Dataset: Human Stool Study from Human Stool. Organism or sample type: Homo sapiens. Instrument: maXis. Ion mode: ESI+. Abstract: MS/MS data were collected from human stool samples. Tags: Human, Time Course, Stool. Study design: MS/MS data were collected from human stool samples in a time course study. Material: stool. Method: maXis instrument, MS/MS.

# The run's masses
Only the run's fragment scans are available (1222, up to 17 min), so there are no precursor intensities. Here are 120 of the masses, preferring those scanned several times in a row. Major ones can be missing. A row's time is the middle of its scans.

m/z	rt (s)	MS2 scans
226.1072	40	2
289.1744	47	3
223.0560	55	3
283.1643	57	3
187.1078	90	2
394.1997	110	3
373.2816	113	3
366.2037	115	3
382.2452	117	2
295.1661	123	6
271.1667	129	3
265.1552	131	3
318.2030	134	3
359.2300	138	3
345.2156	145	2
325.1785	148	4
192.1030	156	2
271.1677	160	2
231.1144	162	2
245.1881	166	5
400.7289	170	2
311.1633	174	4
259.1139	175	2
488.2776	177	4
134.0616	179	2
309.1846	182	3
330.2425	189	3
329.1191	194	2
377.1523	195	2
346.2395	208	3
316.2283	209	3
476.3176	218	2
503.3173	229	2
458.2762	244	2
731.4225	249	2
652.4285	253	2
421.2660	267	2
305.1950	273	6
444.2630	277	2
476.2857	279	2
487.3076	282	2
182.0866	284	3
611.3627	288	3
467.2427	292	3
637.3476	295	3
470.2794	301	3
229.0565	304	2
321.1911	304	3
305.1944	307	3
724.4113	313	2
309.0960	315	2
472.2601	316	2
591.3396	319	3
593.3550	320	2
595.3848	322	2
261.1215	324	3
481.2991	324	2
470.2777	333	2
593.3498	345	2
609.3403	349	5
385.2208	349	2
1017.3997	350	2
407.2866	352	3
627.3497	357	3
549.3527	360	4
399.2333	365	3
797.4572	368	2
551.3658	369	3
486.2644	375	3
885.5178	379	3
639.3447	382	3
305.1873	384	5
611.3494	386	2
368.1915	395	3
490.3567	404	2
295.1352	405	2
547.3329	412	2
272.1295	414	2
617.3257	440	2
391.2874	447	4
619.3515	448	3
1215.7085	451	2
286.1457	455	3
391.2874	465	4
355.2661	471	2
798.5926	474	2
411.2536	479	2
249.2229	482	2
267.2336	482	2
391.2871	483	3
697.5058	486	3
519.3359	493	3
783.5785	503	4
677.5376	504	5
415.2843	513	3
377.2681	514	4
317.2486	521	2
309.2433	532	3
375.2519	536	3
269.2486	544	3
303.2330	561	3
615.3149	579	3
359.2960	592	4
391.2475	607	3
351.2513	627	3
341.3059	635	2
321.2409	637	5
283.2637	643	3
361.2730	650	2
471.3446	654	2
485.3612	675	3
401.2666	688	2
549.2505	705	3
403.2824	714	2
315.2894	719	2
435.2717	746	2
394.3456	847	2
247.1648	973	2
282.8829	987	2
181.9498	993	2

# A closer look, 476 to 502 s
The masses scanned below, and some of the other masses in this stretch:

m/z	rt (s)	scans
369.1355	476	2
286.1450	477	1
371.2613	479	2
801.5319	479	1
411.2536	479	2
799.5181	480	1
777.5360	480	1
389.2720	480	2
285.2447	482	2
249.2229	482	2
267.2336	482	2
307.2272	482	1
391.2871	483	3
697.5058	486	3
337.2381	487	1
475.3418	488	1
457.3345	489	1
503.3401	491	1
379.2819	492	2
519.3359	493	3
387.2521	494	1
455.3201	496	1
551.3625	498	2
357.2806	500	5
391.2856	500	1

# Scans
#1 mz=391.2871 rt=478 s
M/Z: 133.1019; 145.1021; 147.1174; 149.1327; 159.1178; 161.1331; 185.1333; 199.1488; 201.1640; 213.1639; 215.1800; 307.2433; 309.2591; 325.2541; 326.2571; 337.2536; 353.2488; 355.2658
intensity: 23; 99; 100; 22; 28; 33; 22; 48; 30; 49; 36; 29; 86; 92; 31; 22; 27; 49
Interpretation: Tentative: 12-Ketolithocholic acid (C24H38O4, [M+H]+), CC(CCC(=O)O)C1CCC2C3CCC4CC(O)CCC4(C)C3CC(=O)C12C, or a close isomer. (Lipids and lipid-like molecules / Steroids and steroid derivatives).
Peaks: 133.1019 C10H13+; 145.1021 C11H13+; 147.1174 C11H15+; 149.1327 C11H17+; 159.1178 C12H15+; 161.1331 C12H17+; 185.1333 C14H17+; 199.1488 C15H19+ (loss of C9H20O4); 201.1640 C15H21+ (loss of C9H18O4); 213.1639 C16H21+ (loss of C8H18O4); 215.1800 C16H23+ (loss of C8H16O4); 309.2591 C23H33+; 337.2536 C24H33O+ (loss of 3 H2O); 355.2658 C24H35O2+ (loss of 2 H2O)

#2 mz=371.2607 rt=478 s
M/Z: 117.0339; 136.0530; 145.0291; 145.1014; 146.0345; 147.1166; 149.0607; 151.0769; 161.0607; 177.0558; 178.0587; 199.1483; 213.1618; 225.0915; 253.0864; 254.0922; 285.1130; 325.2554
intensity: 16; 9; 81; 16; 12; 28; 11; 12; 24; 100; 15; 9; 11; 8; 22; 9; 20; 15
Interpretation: [M+H-H2O]+ of C24H36O4; best candidate, uncertain: 3,12-Diketocholanic acid, CC(CCC(=O)O)C1CCC2C3CCC4CC(=O)CCC4(C)C3CC(=O)C12C. Likely class: Steroids and steroid derivatives. A better scan would help confirm this.
Ranked candidates for C24H36O4 [M+H-H2O]+: 3,12-Diketocholanic acid, CC(CCC(=O)O)C1CCC2C3CCC4CC(=O)CCC4(C)C3CC(=O)C12C (56%); 7,12-Dioxo-5beta-cholan-24-oic acid, CC(CCC(=O)O)C1CCC2C3C(=O)CC4CCCCC4(C)C3CC(=O)C12C (4%); not listed (40%)
Peaks: 117.0339 C8H5O+; 145.0291 C9H5O2+; 145.1014 C11H13+; 147.1166 C11H15+; 149.0607 C9H9O2+; 161.0607 C10H9O2+; 177.0558 C10H9O3+ (loss of C14H26); 199.1483 C15H19+ (loss of C9H16O3)

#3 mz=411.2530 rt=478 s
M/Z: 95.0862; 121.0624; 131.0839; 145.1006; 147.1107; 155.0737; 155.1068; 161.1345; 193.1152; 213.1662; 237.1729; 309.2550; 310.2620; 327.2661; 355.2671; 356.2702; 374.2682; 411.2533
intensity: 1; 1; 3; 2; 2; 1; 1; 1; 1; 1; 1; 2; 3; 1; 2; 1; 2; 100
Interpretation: [M+Na]+ of C24H36O4; best candidate, uncertain: 3,12-Diketocholanic acid, CC(CCC(=O)O)C1CCC2C3CCC4CC(=O)CCC4(C)C3CC(=O)C12C. Likely class: Steroids and steroid derivatives. Another ion of the same compound would help confirm this.
Peaks: 95.0862 C7H11+; 121.0624 C6H10NaO+; 145.1006 C11H13+; 155.1068 C9H15O2+; 411.2533 precursor

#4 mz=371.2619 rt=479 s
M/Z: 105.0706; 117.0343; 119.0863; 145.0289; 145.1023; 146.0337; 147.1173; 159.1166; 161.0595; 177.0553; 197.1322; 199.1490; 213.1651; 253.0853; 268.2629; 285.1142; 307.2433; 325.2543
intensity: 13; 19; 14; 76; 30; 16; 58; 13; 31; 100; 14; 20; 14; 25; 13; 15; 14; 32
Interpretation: The ion is C24H35O3+.
Peaks: 105.0706 C8H9+; 117.0343 C8H5O+; 119.0863 C9H11+; 145.0289 C9H5O2+; 145.1023 C11H13+; 147.1173 C11H15+; 159.1166 C12H15+; 161.0595 C10H9O2+; 177.0553 C10H9O3+ (loss of C14H26); 197.1322 C15H17+ (loss of C9H18O3); 199.1490 C15H19+ (loss of C9H16O3); 213.1651 C16H21+ (loss of C8H14O3); 307.2433 C23H31+ (loss of CH2O2 + H2O); 325.2543 C23H33O+ (loss of CH2O2)

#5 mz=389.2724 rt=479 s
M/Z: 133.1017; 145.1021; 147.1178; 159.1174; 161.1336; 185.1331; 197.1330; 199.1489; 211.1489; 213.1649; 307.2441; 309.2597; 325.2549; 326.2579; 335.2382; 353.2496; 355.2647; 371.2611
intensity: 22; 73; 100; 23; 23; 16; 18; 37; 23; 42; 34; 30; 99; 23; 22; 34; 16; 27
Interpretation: Comes out with scan 3, and the two masses fit one molecule, C24H36O4, as [M+Na]+ there and [M+H]+ here. The ion is then C24H37O4+.
Peaks: 133.1017 C10H13+; 145.1021 C11H13+; 147.1178 C11H15+; 159.1174 C12H15+; 161.1336 C12H17+; 185.1331 C14H17+; 197.1330 C15H17+ (loss of C9H20O4); 199.1489 C15H19+ (loss of C9H18O4); 211.1489 C16H19+ (loss of C8H18O4); 213.1649 C16H21+ (loss of C8H16O4); 307.2441 C23H31+; 309.2597 C23H33+ (loss of CH4O4); 325.2549 C23H33O+ (loss of CH2O2 + H2O); 335.2382 C24H31O+ (loss of 3 H2O); 353.2496 C24H33O2+ (loss of 2 H2O); 371.2611 C24H35O3+ (loss of H2O)

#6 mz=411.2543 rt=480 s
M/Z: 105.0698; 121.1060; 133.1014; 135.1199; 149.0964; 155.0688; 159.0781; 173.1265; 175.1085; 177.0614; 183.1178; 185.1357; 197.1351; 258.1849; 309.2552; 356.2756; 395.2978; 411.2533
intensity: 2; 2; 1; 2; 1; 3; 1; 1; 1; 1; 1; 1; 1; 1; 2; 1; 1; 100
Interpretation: The ion is C24H36NaO4+. Another ion of the same compound would help confirm this.

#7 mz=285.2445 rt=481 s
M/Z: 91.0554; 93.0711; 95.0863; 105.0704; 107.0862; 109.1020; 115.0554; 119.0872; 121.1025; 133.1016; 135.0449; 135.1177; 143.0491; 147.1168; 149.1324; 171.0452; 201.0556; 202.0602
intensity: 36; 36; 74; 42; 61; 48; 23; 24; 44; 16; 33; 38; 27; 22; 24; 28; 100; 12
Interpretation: The ion is C17H33O3+.
Peaks: 91.0554 C7H7+; 93.0711 C7H9+; 95.0863 C7H11+ (loss of C10H22O3); 105.0704 C8H9+; 107.0862 C8H11+; 109.1020 C8H13+ (loss of C9H20O3); 121.1025 C9H13+; 133.1016 C10H13+; 135.1177 C10H15+; 147.1168 C11H15+; 149.1324 C11H17+

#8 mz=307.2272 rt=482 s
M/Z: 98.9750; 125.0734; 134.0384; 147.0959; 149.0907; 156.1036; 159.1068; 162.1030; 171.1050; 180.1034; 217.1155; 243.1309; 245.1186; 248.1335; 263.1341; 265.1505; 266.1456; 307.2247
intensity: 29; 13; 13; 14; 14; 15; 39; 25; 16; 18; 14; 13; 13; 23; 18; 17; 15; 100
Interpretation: Ion formula probably C17H32NaO3+. Another ion of the same compound would help confirm this. Much of the strong signal is not assigned to this ion.

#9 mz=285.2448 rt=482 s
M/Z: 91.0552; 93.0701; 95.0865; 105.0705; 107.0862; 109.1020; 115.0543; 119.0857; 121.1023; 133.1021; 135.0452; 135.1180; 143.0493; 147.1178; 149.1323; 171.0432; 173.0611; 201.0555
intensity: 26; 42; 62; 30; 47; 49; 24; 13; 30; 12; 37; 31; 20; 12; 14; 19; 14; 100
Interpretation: The ion is C17H33O3+.
Peaks: 91.0552 C7H7+; 93.0701 C7H9+; 95.0865 C7H11+ (loss of C10H22O3); 105.0705 C8H9+; 107.0862 C8H11+; 109.1020 C8H13+ (loss of C9H20O3); 119.0857 C9H11+; 121.1023 C9H13+; 133.1021 C10H13+; 135.1180 C10H15+; 147.1178 C11H15+; 149.1323 C11H17+

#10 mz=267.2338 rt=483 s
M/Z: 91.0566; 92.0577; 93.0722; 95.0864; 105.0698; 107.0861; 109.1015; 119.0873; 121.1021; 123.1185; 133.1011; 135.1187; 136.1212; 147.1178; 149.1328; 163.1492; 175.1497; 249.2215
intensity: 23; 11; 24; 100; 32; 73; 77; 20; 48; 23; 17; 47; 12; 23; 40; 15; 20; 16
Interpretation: The ion is C17H31O2+.
Peaks: 95.0864 C7H11+ (loss of C10H20O2); 105.0698 C8H9+; 107.0861 C8H11+ (loss of C9H20O2); 109.1015 C8H13+ (loss of C9H18O2); 121.1021 C9H13+ (loss of C8H18O2); 133.1011 C10H13+; 149.1328 C11H17+ (loss of C6H14O2); 163.1492 C12H19+ (loss of C5H12O2); 249.2215 C17H29O+ (loss of H2O)

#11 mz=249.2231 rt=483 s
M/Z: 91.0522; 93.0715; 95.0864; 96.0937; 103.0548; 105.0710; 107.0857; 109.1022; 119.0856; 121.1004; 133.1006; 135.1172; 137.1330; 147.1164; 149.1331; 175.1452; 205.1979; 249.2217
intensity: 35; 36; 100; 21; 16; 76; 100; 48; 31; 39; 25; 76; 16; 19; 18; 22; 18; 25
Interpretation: The ion is C17H29O+.
Peaks: 95.0864 C7H11+ (loss of C10H18O); 103.0548 C8H7+; 105.0710 C8H9+ (loss of C9H20O); 107.0857 C8H11+ (loss of C9H18O); 109.1022 C8H13+ (loss of C9H16O); 119.0856 C9H11+ (loss of C8H18O); 121.1004 C9H13+ (loss of C8H16O); 133.1006 C10H13+ (loss of C7H16O); 135.1172 C10H15+ (loss of C7H14O); 137.1330 C10H17+ (loss of C7H12O); 147.1164 C11H15+ (loss of C6H14O); 149.1331 C11H17+ (loss of C6H12O); 249.2217 precursor

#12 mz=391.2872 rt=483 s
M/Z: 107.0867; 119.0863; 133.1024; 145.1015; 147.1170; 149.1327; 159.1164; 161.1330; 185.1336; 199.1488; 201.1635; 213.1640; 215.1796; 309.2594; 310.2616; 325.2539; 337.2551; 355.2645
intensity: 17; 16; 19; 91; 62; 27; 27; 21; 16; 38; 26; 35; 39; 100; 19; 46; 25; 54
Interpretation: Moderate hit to 12-Ketolithocholic acid, CC(CCC(=O)O)C1CCC2C3CCC4CC(O)CCC4(C)C3CC(=O)C12C; C24H38O4 as [M+H]+. The formula is firmer than the structure. Belongs to Lipids and lipid-like molecules / Steroids and steroid derivatives.
Peaks: 107.0867 C8H11+; 119.0863 C9H11+; 133.1024 C10H13+; 145.1015 C11H13+; 147.1170 C11H15+; 149.1327 C11H17+; 159.1164 C12H15+; 161.1330 C12H17+; 185.1336 C14H17+; 199.1488 C15H19+ (loss of C9H20O4); 201.1635 C15H21+ (loss of C9H18O4); 213.1640 C16H21+ (loss of C8H18O4); 215.1796 C16H23+ (loss of C8H16O4); 309.2594 C23H33+; 337.2551 C24H33O+ (loss of 3 H2O); 355.2645 C24H35O2+ (loss of 2 H2O)

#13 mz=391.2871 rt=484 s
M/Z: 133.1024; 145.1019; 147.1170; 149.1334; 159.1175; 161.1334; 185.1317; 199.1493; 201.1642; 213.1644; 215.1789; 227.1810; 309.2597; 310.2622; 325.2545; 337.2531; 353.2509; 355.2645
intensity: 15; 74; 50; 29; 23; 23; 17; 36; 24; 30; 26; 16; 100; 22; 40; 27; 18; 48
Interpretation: Level 3: C24H38O4 | [M+H]+ | 12-Ketolithocholic acid or isomer | CC(CCC(=O)O)C1CCC2C3CCC4CC(O)CCC4(C)C3CC(=O)C12C.
Peaks: 133.1024 C10H13+; 145.1019 C11H13+; 147.1170 C11H15+; 149.1334 C11H17+; 159.1175 C12H15+; 161.1334 C12H17+; 185.1317 C14H17+; 199.1493 C15H19+ (loss of C9H20O4); 201.1642 C15H21+ (loss of C9H18O4); 213.1644 C16H21+ (loss of C8H18O4); 215.1789 C16H23+ (loss of C8H16O4); 227.1810 C17H23+ (loss of C7H16O4); 309.2597 C23H33+; 337.2531 C24H33O+ (loss of 3 H2O); 355.2645 C24H35O2+ (loss of 2 H2O)

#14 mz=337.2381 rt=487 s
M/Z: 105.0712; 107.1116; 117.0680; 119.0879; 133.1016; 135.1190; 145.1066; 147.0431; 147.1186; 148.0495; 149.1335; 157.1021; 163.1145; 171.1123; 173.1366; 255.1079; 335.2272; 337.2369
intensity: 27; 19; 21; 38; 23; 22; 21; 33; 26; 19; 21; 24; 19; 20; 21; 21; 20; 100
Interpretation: The ion is C20H33O4+. Much of the strong signal is not assigned to this ion.

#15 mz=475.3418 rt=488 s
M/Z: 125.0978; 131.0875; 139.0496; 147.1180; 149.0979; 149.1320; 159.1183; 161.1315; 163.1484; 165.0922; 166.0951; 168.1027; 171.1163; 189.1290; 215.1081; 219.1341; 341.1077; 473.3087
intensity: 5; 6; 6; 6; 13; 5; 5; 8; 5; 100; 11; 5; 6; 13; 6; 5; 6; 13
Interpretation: Ion formula probably C29H47O5+.
Peaks: 147.1180 C11H15+; 149.1320 C11H17+; 161.1315 C12H17+; 163.1484 C12H19+; 165.0922 C10H13O2+; 171.1163 C13H15+; 215.1081 C14H15O2+

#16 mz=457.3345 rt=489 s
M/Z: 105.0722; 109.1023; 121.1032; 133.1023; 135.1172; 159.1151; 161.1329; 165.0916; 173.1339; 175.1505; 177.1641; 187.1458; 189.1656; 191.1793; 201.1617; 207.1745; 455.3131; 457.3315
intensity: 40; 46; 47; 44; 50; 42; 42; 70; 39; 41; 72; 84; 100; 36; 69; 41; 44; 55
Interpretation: Ion formula probably C29H45O4+.

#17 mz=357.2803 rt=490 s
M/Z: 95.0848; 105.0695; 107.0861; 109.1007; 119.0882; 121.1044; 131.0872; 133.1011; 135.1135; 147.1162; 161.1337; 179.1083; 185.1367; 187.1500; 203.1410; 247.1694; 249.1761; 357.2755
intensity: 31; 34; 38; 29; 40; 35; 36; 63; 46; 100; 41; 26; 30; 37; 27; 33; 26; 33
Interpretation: The ion is C24H37O2+.

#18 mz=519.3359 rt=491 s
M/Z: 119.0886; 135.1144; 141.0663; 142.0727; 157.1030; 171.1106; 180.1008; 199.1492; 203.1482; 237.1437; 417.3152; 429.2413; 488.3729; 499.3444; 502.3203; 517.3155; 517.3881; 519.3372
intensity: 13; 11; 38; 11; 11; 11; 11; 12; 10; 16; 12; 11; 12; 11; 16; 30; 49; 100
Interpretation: No annotation.

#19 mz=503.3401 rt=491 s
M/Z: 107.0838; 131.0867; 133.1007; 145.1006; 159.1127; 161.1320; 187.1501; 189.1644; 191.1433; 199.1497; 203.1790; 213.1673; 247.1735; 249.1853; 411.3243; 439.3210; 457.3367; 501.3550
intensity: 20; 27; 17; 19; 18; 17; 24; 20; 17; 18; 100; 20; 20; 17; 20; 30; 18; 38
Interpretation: Ion formula probably C30H47O6+.
Ranked candidates for C30H46O6 [M+H]+: Medicagenic acid, CC1(C)CCC2(C(=O)O)CCC3(C)C(=CCC4C5(C)CC(O)C(O)C(C)(C(=O)O)C5CCC43C)C2C1 (9%); 16-Hydroxygypsogenic acid, CC1(C)CCC2(C(=O)O)C(O)CC3(C)C(=CCC4C5(C)CCC(O)C(C)(C(=O)O)C5CCC43C)C2C1 (6%); CC(C=O)C1CCC2(C(=O)O)CCC3(C)C(CCC4C5(C)CCC(O)C(C)(C(=O)O)C5CCC43C)C12 (3%); not listed (82%)
Peaks: 131.0867 C10H11+; 133.1007 C10H13+; 145.1006 C11H13+; 161.1320 C12H17+; 189.1644 C14H21+; 191.1433 C13H19O+; 199.1497 C15H19+; 203.1790 C15H23+; 249.1853 C16H25O2+; 411.3243 C28H43O2+ (loss of C2H4O4); 439.3210 C29H43O3+ (loss of CH2O2 + H2O)

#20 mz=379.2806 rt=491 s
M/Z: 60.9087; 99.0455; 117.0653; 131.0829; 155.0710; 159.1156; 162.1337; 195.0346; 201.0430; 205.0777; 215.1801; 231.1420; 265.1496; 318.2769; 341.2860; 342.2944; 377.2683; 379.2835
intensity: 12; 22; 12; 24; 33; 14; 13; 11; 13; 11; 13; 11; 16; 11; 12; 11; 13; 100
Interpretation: Small ions: 155.0710 C8H11O3+, 117.0653 C4H9N2O2+.

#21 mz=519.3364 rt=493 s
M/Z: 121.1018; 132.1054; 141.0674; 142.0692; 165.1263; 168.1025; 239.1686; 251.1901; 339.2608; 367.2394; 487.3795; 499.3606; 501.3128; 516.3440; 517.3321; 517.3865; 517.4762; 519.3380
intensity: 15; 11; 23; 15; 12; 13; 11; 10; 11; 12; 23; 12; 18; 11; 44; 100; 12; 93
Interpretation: Small ions: 121.1018 C9H13+.

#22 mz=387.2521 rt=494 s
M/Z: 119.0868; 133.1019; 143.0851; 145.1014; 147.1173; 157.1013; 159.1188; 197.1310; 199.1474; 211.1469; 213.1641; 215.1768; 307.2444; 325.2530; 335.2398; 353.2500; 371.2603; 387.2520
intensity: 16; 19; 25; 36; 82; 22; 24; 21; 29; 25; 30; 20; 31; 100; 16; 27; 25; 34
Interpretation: Ion formula probably C22H36NaO4+. A better scan would help confirm this.
Ranked candidates for C22H36O4 [M+Na]+: Ciprostene (calcium salt), CCCCCC(O)C=CC1C(O)CC2(C)CC(=CCCCC(=O)O)CC12 (8%); 11-Deoxy-16,16-dimethyl-PGE2, CCCCC(C)(C)C(O)C=CC1CCC(=O)C1CC=CCCCC(=O)O (4%); not listed (88%)
Peaks: 133.1019 C10H13+; 143.0851 C11H11+; 145.1014 C11H13+; 147.1173 C11H15+; 157.1013 C12H13+; 199.1474 C15H19+; 213.1641 C16H21+; 387.2520 precursor

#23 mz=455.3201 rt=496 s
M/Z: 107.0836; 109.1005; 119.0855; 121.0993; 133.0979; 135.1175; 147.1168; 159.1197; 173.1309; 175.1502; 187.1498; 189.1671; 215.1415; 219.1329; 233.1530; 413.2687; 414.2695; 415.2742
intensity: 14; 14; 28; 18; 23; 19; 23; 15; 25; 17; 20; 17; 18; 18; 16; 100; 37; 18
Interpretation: The ion is C29H43O4+. A better scan would help confirm this.

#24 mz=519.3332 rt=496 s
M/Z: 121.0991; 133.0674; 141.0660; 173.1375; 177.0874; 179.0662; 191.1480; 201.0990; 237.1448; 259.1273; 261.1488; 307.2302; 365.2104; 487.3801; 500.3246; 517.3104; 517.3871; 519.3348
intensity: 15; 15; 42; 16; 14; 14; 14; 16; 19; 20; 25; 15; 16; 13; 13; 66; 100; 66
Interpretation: No confident match or formula.

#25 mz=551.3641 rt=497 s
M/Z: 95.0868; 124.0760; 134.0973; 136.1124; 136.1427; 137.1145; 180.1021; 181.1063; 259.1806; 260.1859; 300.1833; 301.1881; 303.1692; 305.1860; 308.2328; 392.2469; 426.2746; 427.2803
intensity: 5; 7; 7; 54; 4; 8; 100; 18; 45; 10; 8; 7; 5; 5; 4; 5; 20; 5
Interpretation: Small ions: 136.1124 C9H14N+, 134.0973 C9H12N+.

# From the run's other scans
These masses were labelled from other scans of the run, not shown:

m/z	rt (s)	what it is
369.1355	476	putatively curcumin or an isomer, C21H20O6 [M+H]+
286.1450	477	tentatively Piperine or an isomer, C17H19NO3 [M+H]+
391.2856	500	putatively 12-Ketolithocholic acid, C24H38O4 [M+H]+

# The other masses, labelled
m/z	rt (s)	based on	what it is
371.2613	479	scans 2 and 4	tentatively 3,12-Diketocholanic acid, C24H36O4 [M+H-H2O]+
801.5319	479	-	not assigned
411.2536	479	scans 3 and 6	tentatively 3,12-Diketocholanic acid, C24H36O4 [M+Na]+
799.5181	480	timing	probably [2M+Na]+ of the molecule that gives 411.2536 (tentatively 3,12-Diketocholanic acid)
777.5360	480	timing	probably [2M+H]+ of the molecule that gives 371.2613 (tentatively 3,12-Diketocholanic acid)
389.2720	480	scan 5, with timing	probably [M+H]+ of the molecule that gives 411.2536 (tentatively 3,12-Diketocholanic acid)
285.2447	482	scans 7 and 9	C17H33O3+
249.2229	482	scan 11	C17H29O+
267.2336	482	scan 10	C17H31O2+
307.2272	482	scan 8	tentatively C17H32NaO3+ (the spectrum may be mixed)
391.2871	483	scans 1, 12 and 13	tentatively 12-Ketolithocholic acid or an isomer, C24H38O4 [M+H]+
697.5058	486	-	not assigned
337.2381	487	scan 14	probably C20H33O4+ (the spectrum may be mixed)
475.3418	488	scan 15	tentatively C29H47O5+
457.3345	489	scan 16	tentatively C29H45O4+
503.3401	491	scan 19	tentatively C30H47O6+
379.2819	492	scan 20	not assigned
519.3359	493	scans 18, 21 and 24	not assigned
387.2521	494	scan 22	tentatively C22H36NaO4+
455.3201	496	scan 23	probably C29H43O4+
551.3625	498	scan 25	not assigned
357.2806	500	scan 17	probably C24H37O2+

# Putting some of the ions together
- At 479 s, 2 masses probably come from one molecule, tentatively 3,12-Diketocholanic acid (C24H36O4): 371.2613 [M+H-H2O]+ and 777.5360 [2M+H]+.
- At 479 s, 3 masses probably come from one molecule, tentatively 3,12-Diketocholanic acid (C24H36O4): 411.2536 [M+Na]+, 389.2720 [M+H]+ and 799.5181 [2M+Na]+.